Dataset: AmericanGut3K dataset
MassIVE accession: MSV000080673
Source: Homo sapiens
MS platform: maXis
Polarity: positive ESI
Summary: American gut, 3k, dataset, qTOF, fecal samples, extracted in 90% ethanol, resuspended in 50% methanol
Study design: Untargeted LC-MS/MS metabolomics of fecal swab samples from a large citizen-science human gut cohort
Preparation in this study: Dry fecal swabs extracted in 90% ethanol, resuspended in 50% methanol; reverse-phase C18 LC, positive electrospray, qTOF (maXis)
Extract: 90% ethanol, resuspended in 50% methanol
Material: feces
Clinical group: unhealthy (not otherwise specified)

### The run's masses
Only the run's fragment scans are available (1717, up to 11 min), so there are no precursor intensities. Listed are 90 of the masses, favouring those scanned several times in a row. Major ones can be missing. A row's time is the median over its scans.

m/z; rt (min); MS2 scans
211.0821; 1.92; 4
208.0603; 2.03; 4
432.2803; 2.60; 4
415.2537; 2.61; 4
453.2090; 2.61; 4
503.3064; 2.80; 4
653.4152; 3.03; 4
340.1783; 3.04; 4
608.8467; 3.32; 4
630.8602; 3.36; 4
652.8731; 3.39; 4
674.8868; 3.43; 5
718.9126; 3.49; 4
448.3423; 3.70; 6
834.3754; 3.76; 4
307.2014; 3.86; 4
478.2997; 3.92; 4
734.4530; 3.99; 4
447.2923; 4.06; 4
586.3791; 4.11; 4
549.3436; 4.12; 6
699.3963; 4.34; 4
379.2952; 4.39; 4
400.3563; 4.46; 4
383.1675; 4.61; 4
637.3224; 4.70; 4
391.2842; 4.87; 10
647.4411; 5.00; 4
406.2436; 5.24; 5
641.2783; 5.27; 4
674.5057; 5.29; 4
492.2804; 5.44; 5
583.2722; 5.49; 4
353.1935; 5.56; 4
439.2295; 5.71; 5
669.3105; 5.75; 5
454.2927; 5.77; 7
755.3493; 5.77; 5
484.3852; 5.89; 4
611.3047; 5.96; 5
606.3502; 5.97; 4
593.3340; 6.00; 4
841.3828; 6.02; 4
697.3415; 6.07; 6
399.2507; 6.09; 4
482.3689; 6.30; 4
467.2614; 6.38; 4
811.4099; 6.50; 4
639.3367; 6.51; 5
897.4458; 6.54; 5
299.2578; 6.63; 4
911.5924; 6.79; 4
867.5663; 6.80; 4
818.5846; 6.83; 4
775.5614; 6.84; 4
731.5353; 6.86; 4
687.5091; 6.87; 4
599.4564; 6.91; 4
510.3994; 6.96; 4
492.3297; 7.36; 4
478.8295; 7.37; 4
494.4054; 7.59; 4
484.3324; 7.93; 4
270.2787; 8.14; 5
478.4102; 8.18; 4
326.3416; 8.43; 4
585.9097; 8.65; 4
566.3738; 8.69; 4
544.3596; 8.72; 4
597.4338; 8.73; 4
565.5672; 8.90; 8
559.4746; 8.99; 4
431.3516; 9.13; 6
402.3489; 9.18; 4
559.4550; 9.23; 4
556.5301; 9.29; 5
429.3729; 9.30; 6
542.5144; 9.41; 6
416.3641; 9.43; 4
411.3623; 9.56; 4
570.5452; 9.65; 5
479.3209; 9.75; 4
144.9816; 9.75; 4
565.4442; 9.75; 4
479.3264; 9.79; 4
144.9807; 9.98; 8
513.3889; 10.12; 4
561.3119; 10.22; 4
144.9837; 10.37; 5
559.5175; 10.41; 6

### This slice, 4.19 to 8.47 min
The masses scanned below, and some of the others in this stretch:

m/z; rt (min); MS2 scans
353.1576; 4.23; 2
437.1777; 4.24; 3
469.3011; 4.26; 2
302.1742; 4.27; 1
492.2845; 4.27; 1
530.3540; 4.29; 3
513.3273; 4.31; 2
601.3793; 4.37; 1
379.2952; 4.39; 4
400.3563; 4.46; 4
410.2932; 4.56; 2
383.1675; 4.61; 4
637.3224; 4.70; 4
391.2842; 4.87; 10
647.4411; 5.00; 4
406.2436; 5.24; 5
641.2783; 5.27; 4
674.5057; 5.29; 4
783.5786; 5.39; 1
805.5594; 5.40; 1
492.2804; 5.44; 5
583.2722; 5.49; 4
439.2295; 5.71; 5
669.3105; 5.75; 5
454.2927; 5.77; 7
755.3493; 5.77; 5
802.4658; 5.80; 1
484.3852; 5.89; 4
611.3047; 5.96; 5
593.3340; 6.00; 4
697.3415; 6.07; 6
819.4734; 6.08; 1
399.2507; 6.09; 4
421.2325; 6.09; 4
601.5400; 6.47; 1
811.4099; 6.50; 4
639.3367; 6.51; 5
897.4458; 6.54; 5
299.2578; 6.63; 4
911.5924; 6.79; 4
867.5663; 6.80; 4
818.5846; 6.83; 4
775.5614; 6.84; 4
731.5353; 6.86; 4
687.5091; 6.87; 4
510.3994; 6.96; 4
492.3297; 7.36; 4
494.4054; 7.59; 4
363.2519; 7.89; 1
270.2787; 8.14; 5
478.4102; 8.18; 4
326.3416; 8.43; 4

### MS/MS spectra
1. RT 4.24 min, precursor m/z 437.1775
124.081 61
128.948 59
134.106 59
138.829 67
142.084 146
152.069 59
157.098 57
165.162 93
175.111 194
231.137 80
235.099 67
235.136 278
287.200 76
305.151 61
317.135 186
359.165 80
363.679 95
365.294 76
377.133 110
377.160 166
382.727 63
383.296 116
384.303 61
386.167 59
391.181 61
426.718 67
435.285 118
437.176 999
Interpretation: Best ion formula, uncertain: C20H30NaO9+.

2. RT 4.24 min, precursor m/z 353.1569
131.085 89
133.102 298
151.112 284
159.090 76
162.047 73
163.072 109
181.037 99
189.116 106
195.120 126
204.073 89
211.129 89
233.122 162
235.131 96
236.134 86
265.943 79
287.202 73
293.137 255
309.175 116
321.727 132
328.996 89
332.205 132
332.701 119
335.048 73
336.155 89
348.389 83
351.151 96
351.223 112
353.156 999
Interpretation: Best ion formula, uncertain: C16H26NaO7+.

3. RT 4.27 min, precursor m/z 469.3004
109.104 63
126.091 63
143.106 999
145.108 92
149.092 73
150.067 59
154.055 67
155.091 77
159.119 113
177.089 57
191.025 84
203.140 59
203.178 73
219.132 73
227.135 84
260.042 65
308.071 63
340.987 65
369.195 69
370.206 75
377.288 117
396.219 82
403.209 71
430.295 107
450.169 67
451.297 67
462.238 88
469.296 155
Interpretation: Ion formula C22H45O10+; adduct and structure open. This scan alone may not settle the call.
Peak formulas, by exact mass:
469.296 precursor
377.288 C20H41O6+
203.178 C15H23+
143.106 C8H15O2+

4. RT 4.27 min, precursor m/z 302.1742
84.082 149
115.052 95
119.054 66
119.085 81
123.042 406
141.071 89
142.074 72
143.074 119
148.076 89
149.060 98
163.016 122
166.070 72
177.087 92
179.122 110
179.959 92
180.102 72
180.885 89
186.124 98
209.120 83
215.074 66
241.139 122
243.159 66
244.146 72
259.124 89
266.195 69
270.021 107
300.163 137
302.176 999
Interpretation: Best ion formula, uncertain: C18H24NO3+. This scan alone may not settle the call.

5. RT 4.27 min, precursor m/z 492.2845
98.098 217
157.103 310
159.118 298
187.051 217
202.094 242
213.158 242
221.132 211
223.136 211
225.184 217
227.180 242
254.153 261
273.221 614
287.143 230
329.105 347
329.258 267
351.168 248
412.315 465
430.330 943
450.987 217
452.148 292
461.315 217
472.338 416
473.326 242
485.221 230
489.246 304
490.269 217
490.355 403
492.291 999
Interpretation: Neutral losses: HPO3 to 412.315.

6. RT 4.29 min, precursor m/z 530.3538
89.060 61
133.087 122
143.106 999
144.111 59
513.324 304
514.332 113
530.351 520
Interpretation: Likely CCCCCC(=O)OCCOCCOCCOCCOCCOCCOCCOCCOCCO (C24H48O11, [M+NH4]+). Class: Fatty Acyls.
Candidates for C24H48O11 [M+NH4]+, with the chance of each:
CCCCCC(=O)OCCOCCOCCOCCOCCOCCOCCOCCOCCO 0.70
something else 0.30
Peak formulas, by exact mass:
530.351 precursor
513.324 C24H49O11+
143.106 C8H15O2+
89.060 C4H9O2+

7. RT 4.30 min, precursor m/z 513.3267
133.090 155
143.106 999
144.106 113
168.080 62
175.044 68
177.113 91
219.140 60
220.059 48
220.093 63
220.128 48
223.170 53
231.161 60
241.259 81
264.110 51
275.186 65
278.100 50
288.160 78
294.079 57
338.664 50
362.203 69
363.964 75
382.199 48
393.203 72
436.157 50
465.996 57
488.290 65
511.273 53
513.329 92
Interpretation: Elutes with scan 6, and the two masses fit one molecule, C24H48O11, as [M+NH4]+ there and [M+H]+ here. That would make the ion C24H49O11+.
Candidates for C24H48O11 [M+H]+, with the chance of each:
CCC(C)(C)C(=O)OCCOCCOCCOCCOCCOCCOCCOCCOCCO 0.14
CCCCCC(=O)OCCOCCOCCOCCOCCOCCOCCOCCOCCO 0.04
O=CCCOCCCCCOCCOCCOCCOCCOCCOCCOCCOCCO 0.03
something else 0.79
Peak formulas, by exact mass:
513.329 precursor
275.186 C14H27O5+
223.170 C14H23O2+
143.106 C8H15O2+

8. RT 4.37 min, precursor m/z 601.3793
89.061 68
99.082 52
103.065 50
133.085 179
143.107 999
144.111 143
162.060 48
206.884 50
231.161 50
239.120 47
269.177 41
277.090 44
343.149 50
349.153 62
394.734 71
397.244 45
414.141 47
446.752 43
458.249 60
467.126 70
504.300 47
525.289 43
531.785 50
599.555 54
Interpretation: Ion formula C28H57O13+; adduct and structure open.
Candidates for C28H56O13 [M+H]+, with the chance of each:
CCC(C)(C)C(=O)OCCOCCOCCOCCOCCOCCOCCOCCOCCOCCOCCO 0.07
CCCCCC(=O)OCCOCCOCCOCCOCCOCCOCCOCCOCCOCCOCCO 0.03
something else 0.90
Peak formulas, by exact mass:
397.244 C18H37O9+
277.090 C11H17O8+
143.107 C8H15O2+
133.085 C6H13O3+

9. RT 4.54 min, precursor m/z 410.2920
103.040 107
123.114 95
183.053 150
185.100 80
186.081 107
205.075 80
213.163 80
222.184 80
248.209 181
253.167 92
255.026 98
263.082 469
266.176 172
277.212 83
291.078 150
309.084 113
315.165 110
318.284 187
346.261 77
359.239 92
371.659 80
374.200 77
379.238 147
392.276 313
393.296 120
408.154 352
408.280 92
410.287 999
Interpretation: Best ion formula, uncertain: C23H40NO5+. This scan alone may not settle the call.

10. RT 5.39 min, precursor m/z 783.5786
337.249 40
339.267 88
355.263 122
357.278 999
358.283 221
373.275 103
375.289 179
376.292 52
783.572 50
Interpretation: Tentatively CC(CCC(=O)O)C1CCC2C3C(O)CC4CC(OC(=O)CCC(C)C5CCC6C7C(O)CC8CC(O)CCC8(C)C7CC(O)C56C)CCC4(C)C3CCC12C or a related isomer (C48H78O8, [M+H]+).
Candidates for C48H78O8 [M+H]+, with the chance of each:
CC(CCC(=O)O)C1CCC2C3C(O)CC4CC(OC(=O)CCC(C)C5CCC6C7C(O)CC8CC(O)CCC8(C)C7CC(O)C56C)CCC4(C)C3CCC12C 0.38
CC(CCC(=O)OC1CCC2(C)C(C1)CC(O)C1C2CC(O)C2(C)C(C(C)CCC(=O)O)CCC12)C1CCC2C3CCC4CC(O)CCC4(C)C3CC(O)C12C 0.10
CC(CCC(=O)OC1CCC2(C)C(C1)CC(O)C1C2CC(O)C2(C)C(C(C)CCC(=O)O)CCC12)C1CCC2C3C(O)CC4CC(O)CCC4(C)C3CCC12C 0.07
something else 0.45
Peak formulas, by exact mass:
783.572 precursor
375.289 C24H39O3+
373.275 C24H37O3+
357.278 C24H37O2+
355.263 C24H35O2+
339.267 C24H35O+

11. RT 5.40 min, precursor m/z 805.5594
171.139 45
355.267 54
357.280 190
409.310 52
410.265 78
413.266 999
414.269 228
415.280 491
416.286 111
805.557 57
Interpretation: Comes out with scan 10, and the two masses fit one molecule, C48H78O8, as [M+H]+ there and [M+Na]+ here. The ion is then C48H78NaO8+.
Peak formulas, by exact mass:
805.557 precursor
415.280 C24H40NaO4+
409.310 C28H41O2+
357.280 C24H37O2+

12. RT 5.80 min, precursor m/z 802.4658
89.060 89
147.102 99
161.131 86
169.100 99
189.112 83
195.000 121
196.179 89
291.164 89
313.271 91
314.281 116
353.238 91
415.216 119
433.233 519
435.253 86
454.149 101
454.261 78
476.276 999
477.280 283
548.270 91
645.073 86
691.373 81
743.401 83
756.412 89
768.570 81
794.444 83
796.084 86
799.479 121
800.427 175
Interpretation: Fragments with one fitting formula: 147.102 C7H15O3+, 89.060 C4H9O2+.

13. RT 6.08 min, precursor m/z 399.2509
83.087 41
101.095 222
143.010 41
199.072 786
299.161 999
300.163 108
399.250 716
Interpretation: [M+H]+, C18H39O7P, CCCCOCCOP(=O)(OCCOCCCC)OCCOCCCC, Tri(butoxyethyl)phosphate [level 2].
Peak formulas, by exact mass:
399.250 precursor
299.161 C12H28O6P+
199.072 C6H16O5P+
143.010 C2H8O5P+
101.095 C6H13O+

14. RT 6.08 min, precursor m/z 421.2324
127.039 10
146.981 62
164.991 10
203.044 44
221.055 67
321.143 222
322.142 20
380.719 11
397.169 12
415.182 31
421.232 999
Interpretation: Comes out with scan 13, and together they fit one molecule, C18H39O7P, as [M+H]+ there and [M+Na]+ here. So this ion is probably C18H39NaO7P+.
Peak formulas, by exact mass:
421.232 precursor
321.143 C12H27NaO6P+
221.055 C6H15NaO5P+
203.044 C6H13NaO4P+
164.991 C2H7NaO5P+
146.981 C2H5NaO4P+
127.039 C6H7O3+

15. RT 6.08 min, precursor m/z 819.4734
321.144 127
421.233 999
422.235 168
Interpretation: Elutes with scan 13, and together they fit one molecule, C18H39O7P, as [M+H]+ there and [2M+Na]+ here. So this ion is probably C36H78NaO14P2+.

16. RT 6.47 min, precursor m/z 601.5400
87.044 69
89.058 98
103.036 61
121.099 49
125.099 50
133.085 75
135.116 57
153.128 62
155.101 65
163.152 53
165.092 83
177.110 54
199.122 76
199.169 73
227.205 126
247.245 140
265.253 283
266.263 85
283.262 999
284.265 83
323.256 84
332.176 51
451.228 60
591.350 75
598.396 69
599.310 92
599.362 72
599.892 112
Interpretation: Ion formula C36H73O6+; adduct and structure open.
Peak formulas, by exact mass:
323.256 C20H35O3+
283.262 C18H35O2+
265.253 C18H33O+
199.169 C12H23O2+
153.128 C10H17O+
135.116 C10H15+
87.044 C4H7O2+

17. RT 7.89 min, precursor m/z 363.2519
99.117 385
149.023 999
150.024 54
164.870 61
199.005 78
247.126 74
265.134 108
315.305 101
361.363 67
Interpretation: Fragments with one fitting formula: 99.117 C7H15+. Ranked ion formulas (unconfirmed): C22H35O4+ 0.29.

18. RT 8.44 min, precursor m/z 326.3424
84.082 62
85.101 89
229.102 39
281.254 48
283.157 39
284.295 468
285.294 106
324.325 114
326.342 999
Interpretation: Ion formula C21H44NO+; adduct and structure open.
Candidates for C21H43NO [M+H]+, with the chance of each:
N-propan-2-yloctadecanamide, CCCCCCCCCCCCCCCCCC(=O)NC(C)C 0.13
16-methyl-N-propan-2-ylheptadecanamide, CC(C)CCCCCCCCCCCCCCC(=O)NC(C)C 0.06
something else 0.81
Peak formulas, by exact mass:
326.342 precursor
284.295 C18H38NO+
85.101 C6H13+

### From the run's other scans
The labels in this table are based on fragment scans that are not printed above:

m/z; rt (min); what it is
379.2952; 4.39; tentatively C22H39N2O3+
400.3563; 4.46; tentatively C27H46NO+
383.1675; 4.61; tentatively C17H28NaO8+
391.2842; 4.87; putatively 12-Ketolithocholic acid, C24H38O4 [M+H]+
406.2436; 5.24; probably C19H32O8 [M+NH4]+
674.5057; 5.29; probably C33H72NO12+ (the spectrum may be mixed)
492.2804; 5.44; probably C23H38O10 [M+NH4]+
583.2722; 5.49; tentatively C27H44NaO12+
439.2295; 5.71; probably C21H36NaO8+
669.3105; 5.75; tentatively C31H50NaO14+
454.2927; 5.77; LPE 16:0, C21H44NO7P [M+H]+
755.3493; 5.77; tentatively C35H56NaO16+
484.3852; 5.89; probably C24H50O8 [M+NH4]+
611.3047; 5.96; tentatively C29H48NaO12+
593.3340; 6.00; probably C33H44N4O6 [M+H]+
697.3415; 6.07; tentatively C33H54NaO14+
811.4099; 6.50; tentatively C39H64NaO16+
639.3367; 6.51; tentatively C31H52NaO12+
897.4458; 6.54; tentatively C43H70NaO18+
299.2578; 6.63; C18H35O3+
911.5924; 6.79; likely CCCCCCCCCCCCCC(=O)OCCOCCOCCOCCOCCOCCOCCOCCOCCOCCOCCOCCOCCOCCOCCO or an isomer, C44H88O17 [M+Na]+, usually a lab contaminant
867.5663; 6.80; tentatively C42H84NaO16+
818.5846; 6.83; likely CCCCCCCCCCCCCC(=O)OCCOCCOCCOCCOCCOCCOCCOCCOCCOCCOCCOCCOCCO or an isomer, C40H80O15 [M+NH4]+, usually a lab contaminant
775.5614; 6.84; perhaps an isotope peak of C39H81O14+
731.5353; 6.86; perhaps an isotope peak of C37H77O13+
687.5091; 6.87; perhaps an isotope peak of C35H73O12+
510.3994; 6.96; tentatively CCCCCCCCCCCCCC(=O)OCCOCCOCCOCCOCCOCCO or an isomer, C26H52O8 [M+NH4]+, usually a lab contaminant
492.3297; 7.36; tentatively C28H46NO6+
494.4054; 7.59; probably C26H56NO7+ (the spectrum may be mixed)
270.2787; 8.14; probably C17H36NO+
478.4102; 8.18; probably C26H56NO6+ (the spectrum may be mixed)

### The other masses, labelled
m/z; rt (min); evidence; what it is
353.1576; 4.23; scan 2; tentatively C16H26NaO7+
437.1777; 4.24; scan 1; tentatively C20H30NaO9+
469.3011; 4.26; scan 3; probably C22H45O10+
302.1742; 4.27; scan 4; tentatively C18H24NO3+
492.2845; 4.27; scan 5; unknown
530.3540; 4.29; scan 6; likely CCCCCC(=O)OCCOCCOCCOCCOCCOCCOCCOCCOCCO, C24H48O11 [M+NH4]+, usually a lab contaminant
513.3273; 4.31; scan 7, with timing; probably [M+H]+ of the molecule that gives 530.3540 (likely CCCCCC(=O)OCCOCCOCCOCCOCCOCCOCCOCCOCCO), usually a lab contaminant
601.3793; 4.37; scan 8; C28H57O13+
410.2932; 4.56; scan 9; tentatively C23H40NO5+
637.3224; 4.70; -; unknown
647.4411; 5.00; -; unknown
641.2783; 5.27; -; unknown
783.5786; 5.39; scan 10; tentatively CC(CCC(=O)O)C1CCC2C3C(O)CC4CC(OC(=O)CCC(C)C5CCC6C7C(O)CC8CC(O)CCC8(C)C7CC(O)C56C)CCC4(C)C3CCC12C or an isomer, C48H78O8 [M+H]+
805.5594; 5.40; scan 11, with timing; probably [M+Na]+ of the molecule that gives 783.5786 (C48H78O8)
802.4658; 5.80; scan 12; unknown
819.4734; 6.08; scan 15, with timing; probably [2M+Na]+ of the molecule that gives 399.2507 (putatively Tri(butoxyethyl)phosphate), usually a lab contaminant
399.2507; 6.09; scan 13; putatively Tri(butoxyethyl)phosphate, C18H39O7P [M+H]+, usually a lab contaminant
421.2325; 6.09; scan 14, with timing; probably [M+Na]+ of the molecule that gives 399.2507 (putatively Tri(butoxyethyl)phosphate), usually a lab contaminant
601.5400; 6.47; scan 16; C36H73O6+
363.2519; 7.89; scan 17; unknown
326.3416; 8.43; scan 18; C21H44NO+

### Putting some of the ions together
- At 4.29 min, 2 masses probably come from one molecule, likely CCCCCC(=O)OCCOCCOCCOCCOCCOCCOCCOCCOCCO (C24H48O11), usually a lab contaminant: 530.3540 [M+NH4]+ and 513.3273 [M+H]+.
- At 5.39 min, 2 masses probably come from one molecule, tentatively CC(CCC(=O)O)C1CCC2C3C(O)CC4CC(OC(=O)CCC(C)C5CCC6C7C(O)CC8CC(O)CCC8(C)C7CC(O)C56C)CCC4(C)C3CCC12C or an isomer (C48H78O8): 783.5786 [M+H]+ and 805.5594 [M+Na]+.
- At 6.09 min, 3 masses probably come from one molecule, putatively Tri(butoxyethyl)phosphate (C18H39O7P), usually a lab contaminant: 399.2507 [M+H]+, 421.2325 [M+Na]+ and 819.4734 [2M+Na]+.